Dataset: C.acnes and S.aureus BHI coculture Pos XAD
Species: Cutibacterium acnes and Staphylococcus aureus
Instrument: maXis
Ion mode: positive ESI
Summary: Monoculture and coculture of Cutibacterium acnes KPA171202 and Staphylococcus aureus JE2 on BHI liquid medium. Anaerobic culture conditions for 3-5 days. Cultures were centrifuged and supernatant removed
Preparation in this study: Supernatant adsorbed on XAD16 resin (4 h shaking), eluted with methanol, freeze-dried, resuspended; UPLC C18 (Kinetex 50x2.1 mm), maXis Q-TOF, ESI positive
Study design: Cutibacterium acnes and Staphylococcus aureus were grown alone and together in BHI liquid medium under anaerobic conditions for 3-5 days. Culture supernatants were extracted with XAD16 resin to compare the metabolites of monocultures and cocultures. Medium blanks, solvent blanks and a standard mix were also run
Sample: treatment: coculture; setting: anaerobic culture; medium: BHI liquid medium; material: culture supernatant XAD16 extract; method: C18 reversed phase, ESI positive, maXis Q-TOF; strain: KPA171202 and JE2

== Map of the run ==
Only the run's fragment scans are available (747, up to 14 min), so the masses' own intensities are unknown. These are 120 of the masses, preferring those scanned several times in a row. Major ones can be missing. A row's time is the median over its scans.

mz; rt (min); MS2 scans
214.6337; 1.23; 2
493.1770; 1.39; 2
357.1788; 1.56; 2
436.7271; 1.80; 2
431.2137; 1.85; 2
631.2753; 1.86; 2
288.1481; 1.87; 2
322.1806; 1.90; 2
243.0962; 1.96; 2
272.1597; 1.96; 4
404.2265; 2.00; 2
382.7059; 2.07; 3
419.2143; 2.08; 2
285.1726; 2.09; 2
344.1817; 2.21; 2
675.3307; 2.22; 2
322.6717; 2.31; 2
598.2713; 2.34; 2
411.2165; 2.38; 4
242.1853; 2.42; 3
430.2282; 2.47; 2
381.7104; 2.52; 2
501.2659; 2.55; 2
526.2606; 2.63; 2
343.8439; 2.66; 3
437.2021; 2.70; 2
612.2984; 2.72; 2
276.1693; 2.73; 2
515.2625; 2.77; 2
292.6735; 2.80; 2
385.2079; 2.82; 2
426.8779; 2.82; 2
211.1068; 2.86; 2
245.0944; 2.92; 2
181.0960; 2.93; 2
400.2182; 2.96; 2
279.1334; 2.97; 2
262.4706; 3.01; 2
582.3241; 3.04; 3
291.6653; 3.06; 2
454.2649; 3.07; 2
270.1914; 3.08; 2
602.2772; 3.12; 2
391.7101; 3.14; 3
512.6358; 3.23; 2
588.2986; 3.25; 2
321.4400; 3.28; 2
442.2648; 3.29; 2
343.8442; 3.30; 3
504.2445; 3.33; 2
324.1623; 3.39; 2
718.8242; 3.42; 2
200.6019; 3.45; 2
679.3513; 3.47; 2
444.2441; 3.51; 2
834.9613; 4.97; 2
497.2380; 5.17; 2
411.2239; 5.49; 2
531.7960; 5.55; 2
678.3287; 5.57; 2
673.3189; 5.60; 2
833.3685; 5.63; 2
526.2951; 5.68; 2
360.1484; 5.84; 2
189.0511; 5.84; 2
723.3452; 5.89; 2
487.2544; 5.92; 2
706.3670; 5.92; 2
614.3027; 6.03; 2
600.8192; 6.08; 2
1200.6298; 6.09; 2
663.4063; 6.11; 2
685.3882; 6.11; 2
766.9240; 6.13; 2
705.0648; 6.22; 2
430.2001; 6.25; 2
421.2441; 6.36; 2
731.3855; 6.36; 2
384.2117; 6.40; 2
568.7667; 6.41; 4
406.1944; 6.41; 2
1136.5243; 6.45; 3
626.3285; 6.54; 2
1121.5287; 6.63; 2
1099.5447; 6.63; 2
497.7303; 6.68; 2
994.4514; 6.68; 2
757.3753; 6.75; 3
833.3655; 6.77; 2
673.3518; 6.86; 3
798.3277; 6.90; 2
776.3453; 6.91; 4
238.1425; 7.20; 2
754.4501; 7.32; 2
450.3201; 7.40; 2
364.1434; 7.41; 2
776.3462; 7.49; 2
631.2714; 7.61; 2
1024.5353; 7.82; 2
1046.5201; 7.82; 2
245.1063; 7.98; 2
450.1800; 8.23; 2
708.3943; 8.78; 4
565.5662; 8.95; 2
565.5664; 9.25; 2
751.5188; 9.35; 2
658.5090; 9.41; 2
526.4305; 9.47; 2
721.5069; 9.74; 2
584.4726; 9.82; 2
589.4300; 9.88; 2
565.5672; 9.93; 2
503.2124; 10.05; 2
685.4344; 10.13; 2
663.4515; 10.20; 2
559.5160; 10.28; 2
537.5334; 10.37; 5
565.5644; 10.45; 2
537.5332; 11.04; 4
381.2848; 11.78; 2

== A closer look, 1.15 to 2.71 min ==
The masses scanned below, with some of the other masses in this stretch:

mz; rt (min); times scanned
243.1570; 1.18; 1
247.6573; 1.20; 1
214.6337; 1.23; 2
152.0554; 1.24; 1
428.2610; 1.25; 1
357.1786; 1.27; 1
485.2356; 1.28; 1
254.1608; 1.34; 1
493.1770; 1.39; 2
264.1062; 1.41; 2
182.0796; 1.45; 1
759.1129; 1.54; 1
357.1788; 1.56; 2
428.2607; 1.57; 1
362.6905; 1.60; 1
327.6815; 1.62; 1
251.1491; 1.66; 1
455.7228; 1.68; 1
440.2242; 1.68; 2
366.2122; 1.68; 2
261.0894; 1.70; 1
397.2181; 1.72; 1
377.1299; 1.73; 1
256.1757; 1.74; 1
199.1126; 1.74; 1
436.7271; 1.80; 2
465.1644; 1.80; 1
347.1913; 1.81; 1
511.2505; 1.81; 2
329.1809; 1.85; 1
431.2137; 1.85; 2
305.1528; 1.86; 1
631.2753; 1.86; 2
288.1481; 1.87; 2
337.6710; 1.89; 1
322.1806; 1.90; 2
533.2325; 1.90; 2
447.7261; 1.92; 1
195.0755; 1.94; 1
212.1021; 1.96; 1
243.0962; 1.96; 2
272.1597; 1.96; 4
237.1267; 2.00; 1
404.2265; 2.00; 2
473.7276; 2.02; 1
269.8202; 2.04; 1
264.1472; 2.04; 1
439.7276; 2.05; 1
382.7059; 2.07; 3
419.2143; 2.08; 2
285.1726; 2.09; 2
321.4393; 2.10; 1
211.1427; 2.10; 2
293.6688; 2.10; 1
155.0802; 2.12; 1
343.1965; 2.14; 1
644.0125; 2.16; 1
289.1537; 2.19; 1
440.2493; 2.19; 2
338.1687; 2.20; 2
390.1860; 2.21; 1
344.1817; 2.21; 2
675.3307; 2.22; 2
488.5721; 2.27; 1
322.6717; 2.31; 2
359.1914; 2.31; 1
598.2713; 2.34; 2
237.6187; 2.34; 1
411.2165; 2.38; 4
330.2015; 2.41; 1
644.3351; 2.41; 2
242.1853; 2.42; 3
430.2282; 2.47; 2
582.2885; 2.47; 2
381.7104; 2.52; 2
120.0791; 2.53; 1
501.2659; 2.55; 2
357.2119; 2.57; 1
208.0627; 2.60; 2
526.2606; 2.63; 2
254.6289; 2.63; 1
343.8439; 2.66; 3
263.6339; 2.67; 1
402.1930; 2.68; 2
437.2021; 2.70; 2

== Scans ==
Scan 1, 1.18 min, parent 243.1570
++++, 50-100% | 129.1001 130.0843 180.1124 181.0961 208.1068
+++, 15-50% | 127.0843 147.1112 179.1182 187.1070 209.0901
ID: No annotation.

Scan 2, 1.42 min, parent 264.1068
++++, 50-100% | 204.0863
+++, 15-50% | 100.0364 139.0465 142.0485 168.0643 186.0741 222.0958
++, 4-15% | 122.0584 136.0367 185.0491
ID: C10H18NO7+; most likely C10H17NO7 as [M+H]+. No structure assigned. This scan alone may not settle the call. (p = 0.81).
Peaks:
  142.0485: C6H8NO3+
  168.0643: C8H10NO3+
  204.0863: C8H14NO5+
  222.0958: C8H16NO6+

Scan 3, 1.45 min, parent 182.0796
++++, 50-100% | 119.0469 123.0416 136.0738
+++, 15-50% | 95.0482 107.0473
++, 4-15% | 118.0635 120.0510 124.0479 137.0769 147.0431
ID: Ion formula probably C9H12NO3+. This ion alone may not settle the call.

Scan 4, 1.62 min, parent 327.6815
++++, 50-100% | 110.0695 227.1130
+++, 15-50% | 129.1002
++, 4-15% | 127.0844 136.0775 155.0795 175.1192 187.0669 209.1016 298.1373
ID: No confident match or formula.

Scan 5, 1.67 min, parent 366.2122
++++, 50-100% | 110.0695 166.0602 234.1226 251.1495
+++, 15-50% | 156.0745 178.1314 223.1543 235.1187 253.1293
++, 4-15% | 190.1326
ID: C17H28N5O4+; most likely C17H27N5O4 as [M+H]+. No structure assigned. (p = 0.99).
Candidates for C17H27N5O4 [M+H]+, with the chance of each:
  CC(C)CC(N)C(=O)NC(Cc1cnc[nH]1)C(=O)N1CCCC1C(=O)O 0.47
  CCC(C)C(N)C(=O)NC(Cc1cnc[nH]1)C(=O)N1CCCC1C(=O)O 0.11
  not listed 0.42
Peaks:
  166.0602: C7H8N3O2+
  190.1326: C11H16N3+
  223.1543: C11H19N4O+
  234.1226: C12H16N3O2+
  235.1187: C11H15N4O2+
  251.1495: C12H19N4O2+
  253.1293: C11H17N4O3+

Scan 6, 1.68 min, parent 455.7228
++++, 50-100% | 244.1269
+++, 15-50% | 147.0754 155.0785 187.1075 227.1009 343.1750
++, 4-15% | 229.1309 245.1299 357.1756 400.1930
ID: By mass alone: 147.0754 C5H11N2O3+.

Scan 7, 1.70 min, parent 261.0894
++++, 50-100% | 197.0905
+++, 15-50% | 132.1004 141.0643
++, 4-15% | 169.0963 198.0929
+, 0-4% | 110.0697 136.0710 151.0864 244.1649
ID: Ion formula probably C10H17N2O4S+. The call may need more than this one scan. (p = 0.66).
Peaks:
  169.0963: C8H13N2O2+
  197.0905: C9H13N2O3+

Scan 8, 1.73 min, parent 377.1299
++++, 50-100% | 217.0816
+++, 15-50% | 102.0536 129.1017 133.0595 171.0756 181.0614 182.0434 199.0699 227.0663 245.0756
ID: [M+H]+ of C13H20N4O9; a weak lead is Asp-Glu-Asn, NC(=O)CC(NC(=O)C(CCC(=O)O)NC(=O)C(N)CC(=O)O)C(=O)O or something close to it. (p = 0.63).
Peaks:
  129.1017: C6H13N2O+
  133.0595: C4H9N2O3+
  171.0756: C7H11N2O3+
  182.0434: C8H8NO4+
  199.0699: C8H11N2O4+
  217.0816: C8H13N2O5+
  227.0663: C9H11N2O5+
  245.0756: C9H13N2O6+

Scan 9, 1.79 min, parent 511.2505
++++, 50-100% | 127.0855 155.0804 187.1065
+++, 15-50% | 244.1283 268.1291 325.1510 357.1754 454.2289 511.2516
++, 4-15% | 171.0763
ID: [M+H]+ of C22H34N6O8; a weak lead is CC(NC(=O)C1CCCN1C(=O)CNC(=O)C1CC(O)CN1C(=O)C1CCCN1C(=O)CN)C(=O)O or something close to it. (p = 0.57). Class: Polypeptides.
Peaks:
  127.0855: C6H11N2O+
  155.0804: C7H11N2O2+
  171.0763: C7H11N2O3+
  187.1065: C8H15N2O3+
  244.1283: C10H18N3O4+
  268.1291: C12H18N3O4+
  357.1754: C15H25N4O6+
  454.2289: C20H32N5O7+
  511.2516: C22H35N6O8+ precursor

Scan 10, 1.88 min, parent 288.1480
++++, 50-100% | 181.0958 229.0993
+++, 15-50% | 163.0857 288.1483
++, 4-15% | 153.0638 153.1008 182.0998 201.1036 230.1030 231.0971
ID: C11H22N5O2S+; most likely C11H21N5O2S as [M+H]+. No structure assigned. (p = 0.90).
Candidates for C11H21N5O2S [M+H]+, with the chance of each:
  CSCCC1NC(=O)C(CCCNC(=N)N)NC1=O (in silico) 0.20
  not listed 0.80
Peaks:
  153.0638: C5H7N5O+•
  163.0857: C9H11N2O+
  181.0958: C9H13N2O2+
  229.0993: C10H17N2O2S+
  288.1483: C11H22N5O2S+ precursor

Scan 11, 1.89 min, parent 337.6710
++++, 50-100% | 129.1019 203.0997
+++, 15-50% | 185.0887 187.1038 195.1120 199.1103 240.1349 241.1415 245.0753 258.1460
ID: No confident match or formula.

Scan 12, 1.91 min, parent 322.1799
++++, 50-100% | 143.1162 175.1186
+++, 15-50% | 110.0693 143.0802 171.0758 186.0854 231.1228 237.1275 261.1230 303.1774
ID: By mass alone: 143.0802 C6H11N2O2+.

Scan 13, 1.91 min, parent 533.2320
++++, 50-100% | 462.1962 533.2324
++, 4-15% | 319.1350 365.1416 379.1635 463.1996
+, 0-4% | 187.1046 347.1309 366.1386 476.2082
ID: Likely CC(NC(=O)C1CCCN1C(=O)CNC(=O)C1CC(O)CN1C(=O)C1CCCN1C(=O)CN)C(=O)O or a close isomer (C22H34N6O8, [M+Na]+). (p = 0.71).
Peaks:
  187.1046: C6H16N2NaO3+
  379.1635: C20H24N2NaO4+
  476.2082: C20H31N5NaO7+
  533.2324: C22H34N6NaO8+ precursor

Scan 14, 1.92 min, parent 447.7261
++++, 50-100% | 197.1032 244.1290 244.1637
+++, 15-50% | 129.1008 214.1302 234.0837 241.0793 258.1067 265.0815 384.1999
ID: Unassigned.

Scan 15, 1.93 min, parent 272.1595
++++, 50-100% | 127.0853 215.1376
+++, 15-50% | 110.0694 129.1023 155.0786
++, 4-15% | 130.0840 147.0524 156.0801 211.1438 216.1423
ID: [M+H]+ of C12H21N3O4; a weak lead is Gly-Pro-Val, CC(C)C(NC(=O)C1CCCN1C(=O)CN)C(=O)O or something close to it. (p = 0.65).
Peaks:
  127.0853: C6H11N2O+
  129.1023: C6H13N2O+
  211.1438: C11H19N2O2+
  215.1376: C10H19N2O3+

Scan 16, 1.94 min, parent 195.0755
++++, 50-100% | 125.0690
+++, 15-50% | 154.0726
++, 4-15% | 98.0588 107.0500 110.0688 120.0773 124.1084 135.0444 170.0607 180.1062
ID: The ion is C9H11N2O3+. This scan alone may not settle the call. Some main peaks are unassigned, so the spectrum may be mixed.

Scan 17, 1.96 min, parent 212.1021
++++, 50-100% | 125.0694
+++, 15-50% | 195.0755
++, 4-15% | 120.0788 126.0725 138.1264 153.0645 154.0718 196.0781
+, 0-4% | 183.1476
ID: Ion formula probably C9H14N3O3+. This ion alone may not settle the call. Some main peaks are unassigned, so the spectrum may be mixed.

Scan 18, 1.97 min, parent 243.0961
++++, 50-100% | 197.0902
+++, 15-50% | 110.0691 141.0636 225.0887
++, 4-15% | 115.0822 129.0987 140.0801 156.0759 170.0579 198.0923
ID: Ion formula probably C10H15N2O5+.

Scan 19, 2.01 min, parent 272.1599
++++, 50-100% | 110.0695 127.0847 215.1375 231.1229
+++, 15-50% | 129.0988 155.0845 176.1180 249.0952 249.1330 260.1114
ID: C12H22N3O4+; most likely C12H21N3O4 as [M+H]+. No structure assigned.

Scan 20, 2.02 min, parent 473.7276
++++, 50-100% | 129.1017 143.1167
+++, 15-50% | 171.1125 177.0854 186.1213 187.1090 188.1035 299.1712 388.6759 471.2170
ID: Unassigned.

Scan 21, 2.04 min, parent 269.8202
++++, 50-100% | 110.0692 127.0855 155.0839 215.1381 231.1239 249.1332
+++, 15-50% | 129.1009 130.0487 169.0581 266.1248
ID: Not annotated.

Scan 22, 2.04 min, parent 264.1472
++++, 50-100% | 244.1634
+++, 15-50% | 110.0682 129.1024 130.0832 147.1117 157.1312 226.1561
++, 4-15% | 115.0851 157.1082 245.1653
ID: By mass alone: 147.1117 C6H15N2O2+, 129.1024 C6H13N2O+.

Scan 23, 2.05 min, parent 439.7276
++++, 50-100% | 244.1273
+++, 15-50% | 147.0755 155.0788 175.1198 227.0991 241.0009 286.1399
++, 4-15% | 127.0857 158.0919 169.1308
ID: By mass alone: 147.0755 C5H11N2O3+.

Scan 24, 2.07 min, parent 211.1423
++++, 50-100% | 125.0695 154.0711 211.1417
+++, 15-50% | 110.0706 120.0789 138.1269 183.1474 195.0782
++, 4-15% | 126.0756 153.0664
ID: Neutral losses: CO to 183.1474, C3H9NO2 to 120.0789. By mass alone: 138.1269 C9H16N+.

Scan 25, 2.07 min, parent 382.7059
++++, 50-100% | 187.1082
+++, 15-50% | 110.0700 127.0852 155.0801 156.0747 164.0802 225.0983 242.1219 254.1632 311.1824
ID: No confident match or formula.

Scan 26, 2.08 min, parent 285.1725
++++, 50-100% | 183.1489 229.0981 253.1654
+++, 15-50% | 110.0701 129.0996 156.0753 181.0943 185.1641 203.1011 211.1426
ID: By mass alone: 110.0701 C5H8N3+.

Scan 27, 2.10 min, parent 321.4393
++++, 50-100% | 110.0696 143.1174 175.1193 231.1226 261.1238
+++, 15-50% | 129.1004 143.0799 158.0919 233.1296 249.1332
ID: No confident match or formula.

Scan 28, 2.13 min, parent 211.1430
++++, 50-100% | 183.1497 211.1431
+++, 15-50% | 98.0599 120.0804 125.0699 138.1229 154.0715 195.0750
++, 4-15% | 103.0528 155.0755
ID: [M+H]+ of C11H18N2O2; a weak lead is Cyclo(proline-leucine), CC(C)CC1NC(=O)C2CCCN2C1=O or something close to it.

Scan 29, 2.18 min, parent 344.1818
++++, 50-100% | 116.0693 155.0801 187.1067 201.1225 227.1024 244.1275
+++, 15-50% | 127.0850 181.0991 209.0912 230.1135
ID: Ion formula probably C15H26N3O6+. (p = 0.87).
Peaks:
  116.0693: C5H10NO2+
  155.0801: C7H11N2O2+
  187.1067: C8H15N2O3+
  201.1225: C9H17N2O3+
  209.0912: C10H13N2O3+
  227.1024: C10H15N2O4+
  230.1135: C9H16N3O4+
  244.1275: C10H18N3O4+

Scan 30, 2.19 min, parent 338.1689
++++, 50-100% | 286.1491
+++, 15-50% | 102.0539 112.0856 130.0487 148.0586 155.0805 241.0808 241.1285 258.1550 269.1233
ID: By mass alone: 130.0487 C5H8NO3+, 102.0539 C4H8NO2+.

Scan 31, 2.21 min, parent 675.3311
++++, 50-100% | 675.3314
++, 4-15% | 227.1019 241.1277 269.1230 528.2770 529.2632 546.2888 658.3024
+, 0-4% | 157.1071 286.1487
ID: C27H47N8O12+; most likely C27H46N8O12 as [M+H]+. No structure assigned. (p = 0.87). Class: Polypeptides.
Candidates for C27H46N8O12 [M+H]+, with the chance of each:
  CC(C)CC(NC(=O)C(CCC(=O)O)NC(=O)C(N)CCCN=C(N)N)C(=O)NC(CCC(=O)O)C(=O)NC(CCC(=O)O)C(=O)O 0.16
  CCC(C)C(NC(=O)C(CCC(=O)O)NC(=O)C(N)CCCNC(=N)N)C(=O)NC(CCC(=O)O)C(=O)NC(CCC(=O)O)C(=O)O (in silico) 0.05
  not listed 0.79
Peaks:
  157.1071: C6H13N4O+
  658.3024: C27H44N7O12+
  675.3314: C27H47N8O12+ precursor

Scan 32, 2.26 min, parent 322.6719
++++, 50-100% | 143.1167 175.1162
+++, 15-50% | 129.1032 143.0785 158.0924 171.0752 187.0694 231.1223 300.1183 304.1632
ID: Unknown.

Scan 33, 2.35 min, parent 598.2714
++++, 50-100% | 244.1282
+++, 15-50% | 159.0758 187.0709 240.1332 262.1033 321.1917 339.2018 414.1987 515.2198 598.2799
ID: By mass alone: 159.0758 C6H11N2O3+.

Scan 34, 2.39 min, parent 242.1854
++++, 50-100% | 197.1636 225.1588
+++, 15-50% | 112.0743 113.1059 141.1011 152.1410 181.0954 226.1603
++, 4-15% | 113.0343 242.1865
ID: C12H24N3O2+; most likely C12H23N3O2 as [M+H]+. No structure assigned. (p = 0.85).
Candidates for C12H23N3O2 [M+H]+, with the chance of each:
  3-(4-aminobutyl)-6-(2-methylpropyl)piperazine-2,5-dione, CC(C)CC1NC(=O)C(CCCCN)NC1=O 0.25
  3-(4-aminobutyl)-6-[(2S)-butan-2-yl]piperazine-2,5-dione, CCC(C)C1NC(=O)C(CCCCN)NC1=O (in silico) 0.06
  not listed 0.69
Peaks:
  112.0743: C6H10NO+
  113.0343: C4H5N2O2+
  141.1011: C7H13N2O+
  197.1636: C11H21N2O+
  225.1588: C12H21N2O2+
  242.1865: C12H24N3O2+ precursor

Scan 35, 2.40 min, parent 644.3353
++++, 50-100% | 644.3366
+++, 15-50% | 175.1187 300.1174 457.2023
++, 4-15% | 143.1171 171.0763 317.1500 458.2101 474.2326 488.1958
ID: C26H46N9O10+; most likely C26H45N9O10 as [M+H]+. No structure assigned. (p = 0.78).
Peaks:
  143.1171: C7H15N2O+
  171.0763: C7H11N2O3+
  175.1187: C6H15N4O2+
  457.2023: C18H29N6O8+
  488.1958: C19H30N5O10+
  644.3366: C26H46N9O10+ precursor

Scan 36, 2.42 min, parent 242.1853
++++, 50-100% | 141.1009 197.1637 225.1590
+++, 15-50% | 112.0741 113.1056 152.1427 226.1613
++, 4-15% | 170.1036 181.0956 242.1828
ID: C12H24N3O2+; most likely C12H23N3O2 as [M+H]+. No structure assigned. (p = 0.85).
Candidates for C12H23N3O2 [M+H]+, with the chance of each:
  3-(4-aminobutyl)-6-(2-methylpropyl)piperazine-2,5-dione, CC(C)CC1NC(=O)C(CCCCN)NC1=O 0.25
  3-(4-aminobutyl)-6-[(2S)-butan-2-yl]piperazine-2,5-dione, CCC(C)C1NC(=O)C(CCCCN)NC1=O (in silico) 0.06
  not listed 0.69
Peaks:
  141.1009: C7H13N2O+
  152.1427: C10H18N+
  197.1637: C11H21N2O+
  225.1590: C12H21N2O2+
  242.1828: C12H24N3O2+ precursor

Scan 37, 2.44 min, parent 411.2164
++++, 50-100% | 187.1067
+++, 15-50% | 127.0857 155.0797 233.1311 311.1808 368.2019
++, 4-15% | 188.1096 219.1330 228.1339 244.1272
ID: No confident match or formula.

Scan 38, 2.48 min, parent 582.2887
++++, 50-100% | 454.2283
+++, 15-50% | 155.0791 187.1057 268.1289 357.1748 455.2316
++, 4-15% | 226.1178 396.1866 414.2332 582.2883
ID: C25H40N7O9+; most likely C25H39N7O9 as [M+H]+. No structure assigned. (p = 0.75).
Candidates for C25H39N7O9 [M+H]+, with the chance of each:
  CC(N)C(=O)NCC(=O)N1CCCC1C(=O)N1CC(O)CC1C(=O)NCC(=O)N1CCCC1C(=O)NC(C)C(=O)O (in silico) 0.16
  not listed 0.84
Peaks:
  155.0791: C5H9N5O+•
  226.1178: C10H16N3O3+
  357.1748: C15H25N4O6+
  396.1866: C17H26N5O6+
  414.2332: C18H32N5O6+
  454.2283: C20H32N5O7+
  582.2883: C25H40N7O9+ precursor

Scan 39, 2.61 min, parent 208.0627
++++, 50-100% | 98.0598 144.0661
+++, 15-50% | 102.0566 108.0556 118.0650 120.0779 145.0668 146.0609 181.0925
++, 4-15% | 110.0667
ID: Ion formula probably C7H14NO4S+. This scan alone may not settle the call.

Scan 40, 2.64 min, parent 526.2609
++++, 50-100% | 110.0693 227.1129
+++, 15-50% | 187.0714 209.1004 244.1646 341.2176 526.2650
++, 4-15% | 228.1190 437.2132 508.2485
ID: [M+H]+ of C22H35N7O8; a weak lead is CC(C)CC(NC(=O)CNC(=O)C(N)CCC(=O)O)C(=O)NC(Cc1cnc[nH]1)C(=O)NC(C)C(=O)O or something close to it. (p = 0.52). Class: Polypeptides.
Candidates for C22H35N7O8 [M+H]+, with the chance of each:
  CC(C)CC(NC(=O)CNC(=O)C(N)CCC(=O)O)C(=O)NC(Cc1cnc[nH]1)C(=O)NC(C)C(=O)O 0.24
  CCC(C)C(NC(=O)CNC(=O)C(N)CCC(=O)O)C(=O)NC(Cc1cnc[nH]1)C(=O)NC(C)C(=O)O (in silico) 0.03
  not listed 0.73
Peaks:
  209.1004: C8H17O6+
  244.1646: C11H22N3O3+
  437.2132: C19H29N6O6+
  508.2485: C22H34N7O7+
  526.2650: C22H36N7O8+ precursor

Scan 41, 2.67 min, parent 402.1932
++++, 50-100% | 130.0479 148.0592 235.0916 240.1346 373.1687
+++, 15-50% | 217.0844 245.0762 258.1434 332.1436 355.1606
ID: Unassigned.

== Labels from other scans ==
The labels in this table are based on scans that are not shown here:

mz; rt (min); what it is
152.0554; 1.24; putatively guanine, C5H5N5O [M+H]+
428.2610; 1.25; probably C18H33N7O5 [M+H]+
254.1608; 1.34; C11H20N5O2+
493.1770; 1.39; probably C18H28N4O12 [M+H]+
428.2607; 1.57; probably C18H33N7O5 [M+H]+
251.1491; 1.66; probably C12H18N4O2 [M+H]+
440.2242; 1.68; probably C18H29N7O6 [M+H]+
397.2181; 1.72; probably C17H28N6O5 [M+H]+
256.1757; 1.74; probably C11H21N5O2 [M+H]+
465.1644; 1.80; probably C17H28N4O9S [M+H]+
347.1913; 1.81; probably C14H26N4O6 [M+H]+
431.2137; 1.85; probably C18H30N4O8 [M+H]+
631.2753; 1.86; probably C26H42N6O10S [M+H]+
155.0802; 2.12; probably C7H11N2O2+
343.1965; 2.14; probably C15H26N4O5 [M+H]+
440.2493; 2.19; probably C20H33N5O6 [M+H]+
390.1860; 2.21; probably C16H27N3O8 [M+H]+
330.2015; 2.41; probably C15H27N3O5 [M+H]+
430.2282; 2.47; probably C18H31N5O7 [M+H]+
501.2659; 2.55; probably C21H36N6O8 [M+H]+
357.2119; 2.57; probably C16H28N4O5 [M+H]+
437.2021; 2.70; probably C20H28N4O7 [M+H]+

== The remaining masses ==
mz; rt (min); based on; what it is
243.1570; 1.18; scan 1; unknown
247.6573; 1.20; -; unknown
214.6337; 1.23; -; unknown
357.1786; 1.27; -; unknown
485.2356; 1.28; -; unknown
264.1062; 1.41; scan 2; probably C10H17NO7 [M+H]+
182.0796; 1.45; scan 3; tentatively C9H12NO3+
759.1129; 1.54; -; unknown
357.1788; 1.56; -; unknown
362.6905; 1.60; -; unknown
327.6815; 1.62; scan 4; unknown
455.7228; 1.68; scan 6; unknown
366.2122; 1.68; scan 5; probably C17H27N5O4 [M+H]+
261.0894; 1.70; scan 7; tentatively C10H17N2O4S+
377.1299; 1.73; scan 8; tentatively Asp-Glu-Asn or an isomer, C13H20N4O9 [M+H]+
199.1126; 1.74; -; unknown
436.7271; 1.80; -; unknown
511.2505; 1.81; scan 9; tentatively CC(NC(=O)C1CCCN1C(=O)CNC(=O)C1CC(O)CN1C(=O)C1CCCN1C(=O)CN)C(=O)O or an isomer, C22H34N6O8 [M+H]+
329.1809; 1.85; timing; probably [M+H-H2O]+ of the molecule that gives 347.1913 (C14H26N4O6)
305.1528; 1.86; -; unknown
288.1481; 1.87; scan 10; probably C11H21N5O2S [M+H]+
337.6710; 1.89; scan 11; unknown
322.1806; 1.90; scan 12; unknown
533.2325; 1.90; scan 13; likely CC(NC(=O)C1CCCN1C(=O)CNC(=O)C1CC(O)CN1C(=O)C1CCCN1C(=O)CN)C(=O)O or an isomer, C22H34N6O8 [M+Na]+
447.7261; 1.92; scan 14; unknown
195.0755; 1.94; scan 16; probably C9H11N2O3+ (the spectrum may be mixed)
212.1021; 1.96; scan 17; tentatively C9H14N3O3+ (the spectrum may be mixed)
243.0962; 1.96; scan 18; tentatively C10H15N2O5+
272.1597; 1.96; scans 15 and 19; tentatively Gly-Pro-Val or an isomer, C12H21N3O4 [M+H]+
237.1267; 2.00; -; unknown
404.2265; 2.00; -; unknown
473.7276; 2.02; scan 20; unknown
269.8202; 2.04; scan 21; unknown
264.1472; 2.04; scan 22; unknown
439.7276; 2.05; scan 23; unknown
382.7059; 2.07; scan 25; unknown
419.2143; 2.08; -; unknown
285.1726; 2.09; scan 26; unknown
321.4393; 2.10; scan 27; unknown
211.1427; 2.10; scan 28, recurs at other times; tentatively Cyclo(proline-leucine) or an isomer, C11H18N2O2 [M+H]+ (perhaps background, or a peak's tail)
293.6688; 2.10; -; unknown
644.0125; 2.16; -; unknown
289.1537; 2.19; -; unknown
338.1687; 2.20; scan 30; unknown
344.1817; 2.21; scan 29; tentatively C15H26N3O6+
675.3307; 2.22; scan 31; probably C27H46N8O12 [M+H]+
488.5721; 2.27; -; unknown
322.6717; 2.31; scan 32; unknown
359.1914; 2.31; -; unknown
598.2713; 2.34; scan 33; unknown
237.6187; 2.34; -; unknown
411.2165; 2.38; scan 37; unknown
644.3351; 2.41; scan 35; probably C26H45N9O10 [M+H]+
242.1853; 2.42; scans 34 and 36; probably C12H23N3O2 [M+H]+
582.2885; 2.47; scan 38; probably C25H39N7O9 [M+H]+
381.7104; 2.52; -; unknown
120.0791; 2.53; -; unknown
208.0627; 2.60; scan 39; tentatively C7H14NO4S+
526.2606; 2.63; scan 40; tentatively CC(C)CC(NC(=O)CNC(=O)C(N)CCC(=O)O)C(=O)NC(Cc1cnc[nH]1)C(=O)NC(C)C(=O)O or an isomer, C22H35N7O8 [M+H]+
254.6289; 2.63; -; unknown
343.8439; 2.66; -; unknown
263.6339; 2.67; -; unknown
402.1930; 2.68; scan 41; unknown

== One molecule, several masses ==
- At 1.81 min, 2 masses probably come from one molecule, C14H26N4O6: 347.1913 [M+H]+ and 329.1809 [M+H-H2O]+.